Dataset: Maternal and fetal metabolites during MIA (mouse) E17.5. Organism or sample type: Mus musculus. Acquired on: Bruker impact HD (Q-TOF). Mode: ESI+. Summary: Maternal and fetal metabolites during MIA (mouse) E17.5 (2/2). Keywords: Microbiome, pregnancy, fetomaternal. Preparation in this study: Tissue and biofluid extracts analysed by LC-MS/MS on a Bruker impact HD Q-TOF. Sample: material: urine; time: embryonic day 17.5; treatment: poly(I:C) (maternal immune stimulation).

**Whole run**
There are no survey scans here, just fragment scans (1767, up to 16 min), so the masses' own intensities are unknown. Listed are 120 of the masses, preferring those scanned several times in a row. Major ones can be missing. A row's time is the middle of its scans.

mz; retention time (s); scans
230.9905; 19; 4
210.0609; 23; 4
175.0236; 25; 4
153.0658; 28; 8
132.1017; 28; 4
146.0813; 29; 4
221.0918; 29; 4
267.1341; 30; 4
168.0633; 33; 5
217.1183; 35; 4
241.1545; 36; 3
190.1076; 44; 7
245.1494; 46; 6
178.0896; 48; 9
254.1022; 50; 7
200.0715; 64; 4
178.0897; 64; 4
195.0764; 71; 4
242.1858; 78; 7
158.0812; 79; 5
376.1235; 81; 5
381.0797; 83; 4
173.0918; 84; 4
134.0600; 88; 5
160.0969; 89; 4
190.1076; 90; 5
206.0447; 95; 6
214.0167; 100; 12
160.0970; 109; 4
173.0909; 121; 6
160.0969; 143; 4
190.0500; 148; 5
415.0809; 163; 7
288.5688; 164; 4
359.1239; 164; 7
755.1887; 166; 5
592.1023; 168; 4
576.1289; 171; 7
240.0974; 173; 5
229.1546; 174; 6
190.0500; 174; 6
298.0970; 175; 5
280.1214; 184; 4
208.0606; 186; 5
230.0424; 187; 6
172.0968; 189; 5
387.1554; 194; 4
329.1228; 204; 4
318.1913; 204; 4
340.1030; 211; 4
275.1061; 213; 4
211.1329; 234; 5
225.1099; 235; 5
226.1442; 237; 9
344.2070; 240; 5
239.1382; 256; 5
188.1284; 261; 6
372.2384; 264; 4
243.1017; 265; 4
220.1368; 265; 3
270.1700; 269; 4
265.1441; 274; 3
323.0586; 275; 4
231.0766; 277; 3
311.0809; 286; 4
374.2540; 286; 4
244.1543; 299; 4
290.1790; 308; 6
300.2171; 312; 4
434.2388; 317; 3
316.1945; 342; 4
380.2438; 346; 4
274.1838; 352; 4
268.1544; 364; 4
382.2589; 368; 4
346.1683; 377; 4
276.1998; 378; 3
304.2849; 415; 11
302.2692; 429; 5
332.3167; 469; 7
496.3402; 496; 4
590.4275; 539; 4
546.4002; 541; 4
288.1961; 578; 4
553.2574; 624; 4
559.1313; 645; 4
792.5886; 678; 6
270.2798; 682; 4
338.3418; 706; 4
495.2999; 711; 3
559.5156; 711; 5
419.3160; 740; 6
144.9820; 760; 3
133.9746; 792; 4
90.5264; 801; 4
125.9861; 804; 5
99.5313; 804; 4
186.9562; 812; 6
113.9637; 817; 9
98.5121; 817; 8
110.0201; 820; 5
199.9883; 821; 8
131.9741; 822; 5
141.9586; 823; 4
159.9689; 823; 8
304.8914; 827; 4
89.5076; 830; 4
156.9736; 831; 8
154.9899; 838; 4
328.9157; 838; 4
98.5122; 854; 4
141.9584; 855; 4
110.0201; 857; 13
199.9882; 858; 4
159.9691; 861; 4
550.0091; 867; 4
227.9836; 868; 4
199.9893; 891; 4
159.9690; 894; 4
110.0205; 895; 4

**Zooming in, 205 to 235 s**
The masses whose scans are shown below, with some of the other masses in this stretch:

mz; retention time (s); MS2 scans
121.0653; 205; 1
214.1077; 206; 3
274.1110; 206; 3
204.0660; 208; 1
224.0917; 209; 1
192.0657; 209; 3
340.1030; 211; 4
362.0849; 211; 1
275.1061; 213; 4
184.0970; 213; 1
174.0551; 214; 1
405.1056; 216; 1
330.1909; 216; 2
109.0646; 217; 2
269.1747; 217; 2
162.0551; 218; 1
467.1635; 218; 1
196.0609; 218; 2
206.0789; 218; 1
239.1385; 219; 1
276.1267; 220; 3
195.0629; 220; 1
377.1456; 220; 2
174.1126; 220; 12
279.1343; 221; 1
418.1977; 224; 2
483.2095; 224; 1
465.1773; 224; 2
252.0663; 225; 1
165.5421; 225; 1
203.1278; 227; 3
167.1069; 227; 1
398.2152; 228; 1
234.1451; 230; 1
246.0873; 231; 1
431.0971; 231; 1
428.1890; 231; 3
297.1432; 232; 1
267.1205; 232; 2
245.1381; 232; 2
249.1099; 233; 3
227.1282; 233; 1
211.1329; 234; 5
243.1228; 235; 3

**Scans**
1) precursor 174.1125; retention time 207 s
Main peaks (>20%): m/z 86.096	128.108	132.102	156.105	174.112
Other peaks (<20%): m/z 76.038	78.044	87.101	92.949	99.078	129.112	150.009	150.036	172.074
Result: Putatively N-acetyl-l-leucine (C8H15NO3, [M+H]+): CC(=O)NC(CC(C)C)C(=O)O Isomers are not excluded. (Carboxylic acids and derivatives).
Fragment ions: 174.112 precursor; 132.102 C6H14NO2+; 128.108 C7H14NO+; 86.096 C5H12N+

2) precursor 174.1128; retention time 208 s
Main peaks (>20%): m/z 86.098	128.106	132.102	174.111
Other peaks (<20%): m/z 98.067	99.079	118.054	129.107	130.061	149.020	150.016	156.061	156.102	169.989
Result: Ion C8H16NO3+, likely [M+H]+ of C8H15NO3; structure open. Likely class: Carboxylic acids and derivatives.
Possible structures for C8H15NO3 [M+H]+ (probability): N-acetyl-l-leucine, CC(=O)NC(CC(C)C)C(=O)O 0.31; N-Acetyl-allo-isoleucine, CCC(C)C(NC(C)=O)C(=O)O 0.06; N-acetyl-d-norleucine, CCCCC(NC(C)=O)C(=O)O 0.06; not listed 0.57
Fragment ions: 174.111 precursor; 156.102 C8H14NO2+; 132.102 C6H14NO2+; 128.106 C7H14NO+; 86.098 C5H12N+

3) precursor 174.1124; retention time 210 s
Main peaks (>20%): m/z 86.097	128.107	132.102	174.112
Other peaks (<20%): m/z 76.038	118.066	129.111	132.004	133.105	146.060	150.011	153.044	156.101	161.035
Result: Formula C8H15NO3, ion [M+H]+. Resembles N-acetyl-l-leucine (CC(=O)NC(CC(C)C)C(=O)O) but not peak for peak; possibly an isomer. Compound class: Organic acids and derivatives / Carboxylic acids and derivatives.
Fragment ions: 174.112 precursor; 156.101 C8H14NO2+; 132.102 C6H14NO2+; 128.107 C7H14NO+; 86.097 C5H12N+

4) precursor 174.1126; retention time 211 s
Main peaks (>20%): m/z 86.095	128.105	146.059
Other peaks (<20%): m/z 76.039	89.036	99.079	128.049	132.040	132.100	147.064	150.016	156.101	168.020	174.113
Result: Composition C8H16NO3+; not identified further. A better scan would help confirm this. Some main peaks are unassigned, so the spectrum may be mixed.

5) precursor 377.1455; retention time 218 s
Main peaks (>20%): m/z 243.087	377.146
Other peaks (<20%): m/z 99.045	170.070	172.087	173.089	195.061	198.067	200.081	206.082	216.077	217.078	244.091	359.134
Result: [M+H]+, C17H20N4O6, [nH]1c(=O)nc2n(CC(O)C(O)C(O)CO)c3cc(C)c(C)cc3nc-2c1=O, Riboflavin [level 2] No standard was run, so an isomer is possible. Belongs to Pteridines and derivatives.
Fragment ions: 377.146 precursor; 359.134 C17H19N4O5+; 200.081 C11H10N3O+; 198.067 C11H8N3O+; 172.087 C10H10N3+; 99.045 C5H7O2+

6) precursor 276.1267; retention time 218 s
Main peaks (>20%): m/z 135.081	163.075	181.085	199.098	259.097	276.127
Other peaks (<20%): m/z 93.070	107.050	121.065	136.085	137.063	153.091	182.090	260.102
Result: Ion C12H22NO4S+, likely [M+NH4]+ of C12H18O4S; structure open.
Fragment ions: 276.127 precursor; 199.098 C10H15O4+; 181.085 C10H13O3+; 163.075 C10H11O2+; 153.091 C9H13O2+; 137.063 C5H13O2S+; 135.081 C9H11O+; 121.065 C8H9O+; 107.050 C7H7O+; 93.070 C7H9+

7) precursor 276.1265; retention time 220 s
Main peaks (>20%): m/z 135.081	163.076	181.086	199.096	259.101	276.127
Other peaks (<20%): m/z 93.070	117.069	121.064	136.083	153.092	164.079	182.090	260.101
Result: Composition C12H22NO4S+; not identified further.
Fragment ions: 276.127 precursor; 259.101 C12H19O4S+; 199.096 C10H15O4+; 181.086 C10H13O3+; 163.076 C10H11O2+; 153.092 C9H13O2+; 135.081 C9H11O+; 121.064 C8H9O+; 117.069 C9H9+; 93.070 C7H9+

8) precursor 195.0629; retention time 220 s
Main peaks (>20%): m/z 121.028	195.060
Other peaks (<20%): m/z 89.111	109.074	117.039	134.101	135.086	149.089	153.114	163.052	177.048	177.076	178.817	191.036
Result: Formula: undetermined. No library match.

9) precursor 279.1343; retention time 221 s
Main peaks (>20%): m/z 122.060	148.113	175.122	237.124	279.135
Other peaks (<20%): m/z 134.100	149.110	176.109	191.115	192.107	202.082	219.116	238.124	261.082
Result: Ion formula probably C14H19N2O4+.
Fragment ions: 279.135 precursor; 237.124 C12H17N2O3+; 175.122 C11H15N2+; 148.113 C10H14N+; 122.060 C7H8NO+

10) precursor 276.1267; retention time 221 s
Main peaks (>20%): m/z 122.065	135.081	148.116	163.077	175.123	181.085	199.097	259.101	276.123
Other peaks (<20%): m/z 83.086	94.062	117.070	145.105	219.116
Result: Precursor loses NH3 to 259.101. Small ions: 117.070 C9H9+, 83.086 C6H11+. Formula candidates: C12H22NO4S+, score 0.47. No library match.

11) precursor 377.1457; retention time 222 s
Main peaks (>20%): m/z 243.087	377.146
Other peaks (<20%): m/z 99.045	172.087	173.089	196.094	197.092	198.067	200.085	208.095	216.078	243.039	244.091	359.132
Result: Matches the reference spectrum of Riboflavin. Formula C17H20N4O6, ion [M+H]+, structure Cc1cc2nc3c(=O)[nH]c(=O)nc-3n(CC(O)C(O)C(O)CO)c2cc1C. Isomers are not excluded. Belongs to Organoheterocyclic compounds / Pteridines and derivatives.
Fragment ions: 377.146 precursor; 359.132 C17H19N4O5+; 198.067 C11H8N3O+; 172.087 C10H10N3+

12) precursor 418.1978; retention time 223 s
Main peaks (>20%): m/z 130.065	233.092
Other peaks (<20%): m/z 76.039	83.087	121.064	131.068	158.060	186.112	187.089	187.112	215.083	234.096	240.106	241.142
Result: Formula candidates: C21H28N3O6+, score 0.52; C19H33NO7P+, score 0.17. If right, neutral C21H27N3O6, [M+H]+. If C21H28N3O6+: assigned product ions: 233.092 C12H13N2O3+, 186.112 C9H16NO3+, 130.065 C9H8N+. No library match.

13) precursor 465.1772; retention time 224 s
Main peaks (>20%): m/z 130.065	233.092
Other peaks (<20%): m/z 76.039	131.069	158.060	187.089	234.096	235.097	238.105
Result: Composition C24H25N4O6+; not identified further.
Fragment ions: 233.092 C12H13N2O3+; 130.065 C9H8N+; 76.039 C2H6NO2+

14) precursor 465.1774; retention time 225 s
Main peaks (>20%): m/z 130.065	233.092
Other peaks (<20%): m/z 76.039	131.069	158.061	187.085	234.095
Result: Composition C24H25N4O6+; not identified further.
Fragment ions: 233.092 C12H13N2O3+; 130.065 C9H8N+

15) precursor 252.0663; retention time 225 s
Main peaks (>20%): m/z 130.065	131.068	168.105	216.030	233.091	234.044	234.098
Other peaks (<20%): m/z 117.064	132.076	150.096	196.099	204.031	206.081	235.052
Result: Ion formula probably C10H15NNaO3S+. Another ion of the same compound would help confirm this. Some main peaks are unassigned, so the spectrum may be mixed.

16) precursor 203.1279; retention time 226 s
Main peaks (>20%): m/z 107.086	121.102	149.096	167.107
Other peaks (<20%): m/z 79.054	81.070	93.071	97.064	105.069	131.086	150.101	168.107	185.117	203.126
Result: Ion C10H19O4+, likely [M+H]+ of C10H18O4; structure open.
Fragment ions: 203.126 precursor; 185.117 C10H17O3+; 167.107 C10H15O2+; 149.096 C10H13O+; 131.086 C10H11+; 121.102 C9H13+; 107.086 C8H11+; 105.069 C8H9+; 97.064 C6H9O+; 93.071 C7H9+; 81.070 C6H9+; 79.054 C6H7+

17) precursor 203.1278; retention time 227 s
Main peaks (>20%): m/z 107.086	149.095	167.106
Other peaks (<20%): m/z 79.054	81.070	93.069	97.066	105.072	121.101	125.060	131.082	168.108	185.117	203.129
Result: Ion C10H19O4+, likely [M+H]+ of C10H18O4; structure open.
Fragment ions: 203.129 precursor; 185.117 C10H17O3+; 167.106 C10H15O2+; 149.095 C10H13O+; 125.060 C7H9O2+; 121.101 C9H13+; 107.086 C8H11+; 97.066 C6H9O+; 93.069 C7H9+; 81.070 C6H9+; 79.054 C6H7+

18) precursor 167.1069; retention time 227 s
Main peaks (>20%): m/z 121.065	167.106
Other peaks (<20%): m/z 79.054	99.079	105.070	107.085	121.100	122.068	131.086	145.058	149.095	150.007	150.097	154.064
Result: Appears at about the same time as scan 16, and the two masses fit one molecule, C10H18O4, as [M+H]+ there and [M+H-2H2O]+ here. So this ion is probably C10H15O2+.
Fragment ions: 167.106 precursor; 149.095 C10H13O+; 131.086 C10H11+; 121.100 C9H13+; 121.065 C8H9O+; 107.085 C8H11+

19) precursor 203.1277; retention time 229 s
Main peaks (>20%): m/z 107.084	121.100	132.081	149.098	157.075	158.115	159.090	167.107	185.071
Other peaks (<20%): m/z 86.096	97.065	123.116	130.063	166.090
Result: Precursor loses 2 H2O to 167.107. Small ions: 132.081 C9H10N+, 86.096 C5H12N+. Formula: undetermined. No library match.

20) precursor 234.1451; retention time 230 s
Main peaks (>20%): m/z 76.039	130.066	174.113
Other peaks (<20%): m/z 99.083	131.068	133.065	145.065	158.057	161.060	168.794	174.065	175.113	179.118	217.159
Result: Small ions: 76.039 C2H6NO2+. Formula: undetermined. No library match.

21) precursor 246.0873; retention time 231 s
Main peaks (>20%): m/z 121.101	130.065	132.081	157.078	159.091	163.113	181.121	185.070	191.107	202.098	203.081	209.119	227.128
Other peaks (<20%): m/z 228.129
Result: Ion formula probably C12H12N3O3+. Some main peaks are unassigned, so the spectrum may be mixed.

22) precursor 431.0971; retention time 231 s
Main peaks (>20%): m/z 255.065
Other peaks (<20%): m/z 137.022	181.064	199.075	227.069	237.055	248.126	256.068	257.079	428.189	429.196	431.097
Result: Ion C21H19O10+, likely [M+H]+ of C21H18O10; structure open. Likely class: Isoflavonoids.
Possible structures for C21H18O10 [M+H]+ (probability): daidzein-7-o-glucuronide, O=C(O)C1OC(Oc2ccc3c(=O)c(-c4ccc(O)cc4)coc3c2)C(O)C(O)C1O 0.49; Daidzein 4'-O-glucuronide, O=C(O)C1OC(Oc2ccc(-c3coc4cc(O)ccc4c3=O)cc2)C(O)C(O)C1O 0.06; not listed 0.45
Fragment ions: 431.097 precursor; 257.079 C15H13O4+; 255.065 C15H11O4+

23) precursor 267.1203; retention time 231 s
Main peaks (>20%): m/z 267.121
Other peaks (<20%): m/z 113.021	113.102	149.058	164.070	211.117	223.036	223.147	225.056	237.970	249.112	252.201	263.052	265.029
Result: Composition C12H20NaO5+; not identified further. Another ion of the same compound would help confirm this.

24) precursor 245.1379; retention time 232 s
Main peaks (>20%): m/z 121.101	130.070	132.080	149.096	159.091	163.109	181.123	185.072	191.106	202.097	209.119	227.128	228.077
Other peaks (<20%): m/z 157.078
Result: Composition C12H21O5+; not identified further.
Fragment ions: 227.128 C12H19O4+; 209.119 C12H17O3+; 191.106 C12H15O2+; 181.123 C11H17O2+; 149.096 C10H13O+; 121.101 C9H13+

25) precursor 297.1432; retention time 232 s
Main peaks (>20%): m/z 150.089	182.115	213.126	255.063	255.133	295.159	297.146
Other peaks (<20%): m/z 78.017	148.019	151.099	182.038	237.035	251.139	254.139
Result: Precursor loses C2H2O to 255.133, CH2O2 to 251.139. Formula: undetermined. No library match.

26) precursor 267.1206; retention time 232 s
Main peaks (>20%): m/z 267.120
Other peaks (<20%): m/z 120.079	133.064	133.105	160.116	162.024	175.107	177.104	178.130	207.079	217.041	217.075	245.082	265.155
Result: Composition C12H20NaO5+; not identified further. Another ion of the same compound would help confirm this.

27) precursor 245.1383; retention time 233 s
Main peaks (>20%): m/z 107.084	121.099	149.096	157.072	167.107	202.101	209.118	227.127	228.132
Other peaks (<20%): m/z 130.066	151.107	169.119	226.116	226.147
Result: Composition C12H21O5+; not identified further.
Fragment ions: 227.127 C12H19O4+; 209.118 C12H17O3+; 167.107 C10H15O2+; 149.096 C10H13O+; 107.084 C8H11+

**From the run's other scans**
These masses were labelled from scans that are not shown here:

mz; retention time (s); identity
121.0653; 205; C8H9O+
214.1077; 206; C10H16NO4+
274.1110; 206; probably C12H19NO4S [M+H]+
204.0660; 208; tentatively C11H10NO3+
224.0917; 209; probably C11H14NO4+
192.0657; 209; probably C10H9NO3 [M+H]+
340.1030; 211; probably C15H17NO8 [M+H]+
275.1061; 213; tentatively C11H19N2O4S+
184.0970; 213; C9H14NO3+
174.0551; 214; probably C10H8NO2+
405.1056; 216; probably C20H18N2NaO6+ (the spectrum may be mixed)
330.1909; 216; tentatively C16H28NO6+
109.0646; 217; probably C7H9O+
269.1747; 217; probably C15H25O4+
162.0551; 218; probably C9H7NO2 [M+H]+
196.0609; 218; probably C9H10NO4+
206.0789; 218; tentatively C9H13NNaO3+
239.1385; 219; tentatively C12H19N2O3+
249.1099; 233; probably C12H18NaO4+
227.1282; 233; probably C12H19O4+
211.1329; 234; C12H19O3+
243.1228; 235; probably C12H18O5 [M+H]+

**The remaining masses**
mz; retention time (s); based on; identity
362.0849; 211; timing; probably [M+Na]+ of the molecule that gives 340.1030 (C15H17NO8)
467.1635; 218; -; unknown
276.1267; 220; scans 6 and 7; probably C12H18O4S [M+NH4]+
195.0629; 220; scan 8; unknown
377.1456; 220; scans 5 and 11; putatively Riboflavin, C17H20N4O6 [M+H]+
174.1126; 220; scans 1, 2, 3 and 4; putatively N-acetyl-l-leucine or an isomer, C8H15NO3 [M+H]+
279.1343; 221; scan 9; tentatively C14H19N2O4+
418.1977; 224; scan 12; unknown
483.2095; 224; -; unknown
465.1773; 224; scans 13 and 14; C24H25N4O6+
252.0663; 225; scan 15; tentatively C10H15NNaO3S+ (the spectrum may be mixed)
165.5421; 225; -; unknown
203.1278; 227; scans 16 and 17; probably C10H18O4 [M+H]+
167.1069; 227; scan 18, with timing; probably [M+H-2H2O]+ of the molecule that gives 203.1278 (C10H18O4)
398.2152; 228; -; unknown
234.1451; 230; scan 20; unknown
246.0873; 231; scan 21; tentatively C12H12N3O3+ (the spectrum may be mixed)
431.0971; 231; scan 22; probably C21H18O10 [M+H]+
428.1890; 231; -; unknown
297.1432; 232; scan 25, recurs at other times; unknown (perhaps background, or a peak's tail)
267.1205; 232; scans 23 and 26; probably C12H20NaO5+
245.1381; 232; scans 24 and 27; C12H21O5+

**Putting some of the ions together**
- At 211 s, 2 masses probably come from one molecule, C15H17NO8: 340.1030 [M+H]+ and 362.0849 [M+Na]+.
- At 227 s, 2 masses probably come from one molecule, C10H18O4: 203.1278 [M+H]+ and 167.1069 [M+H-2H2O]+.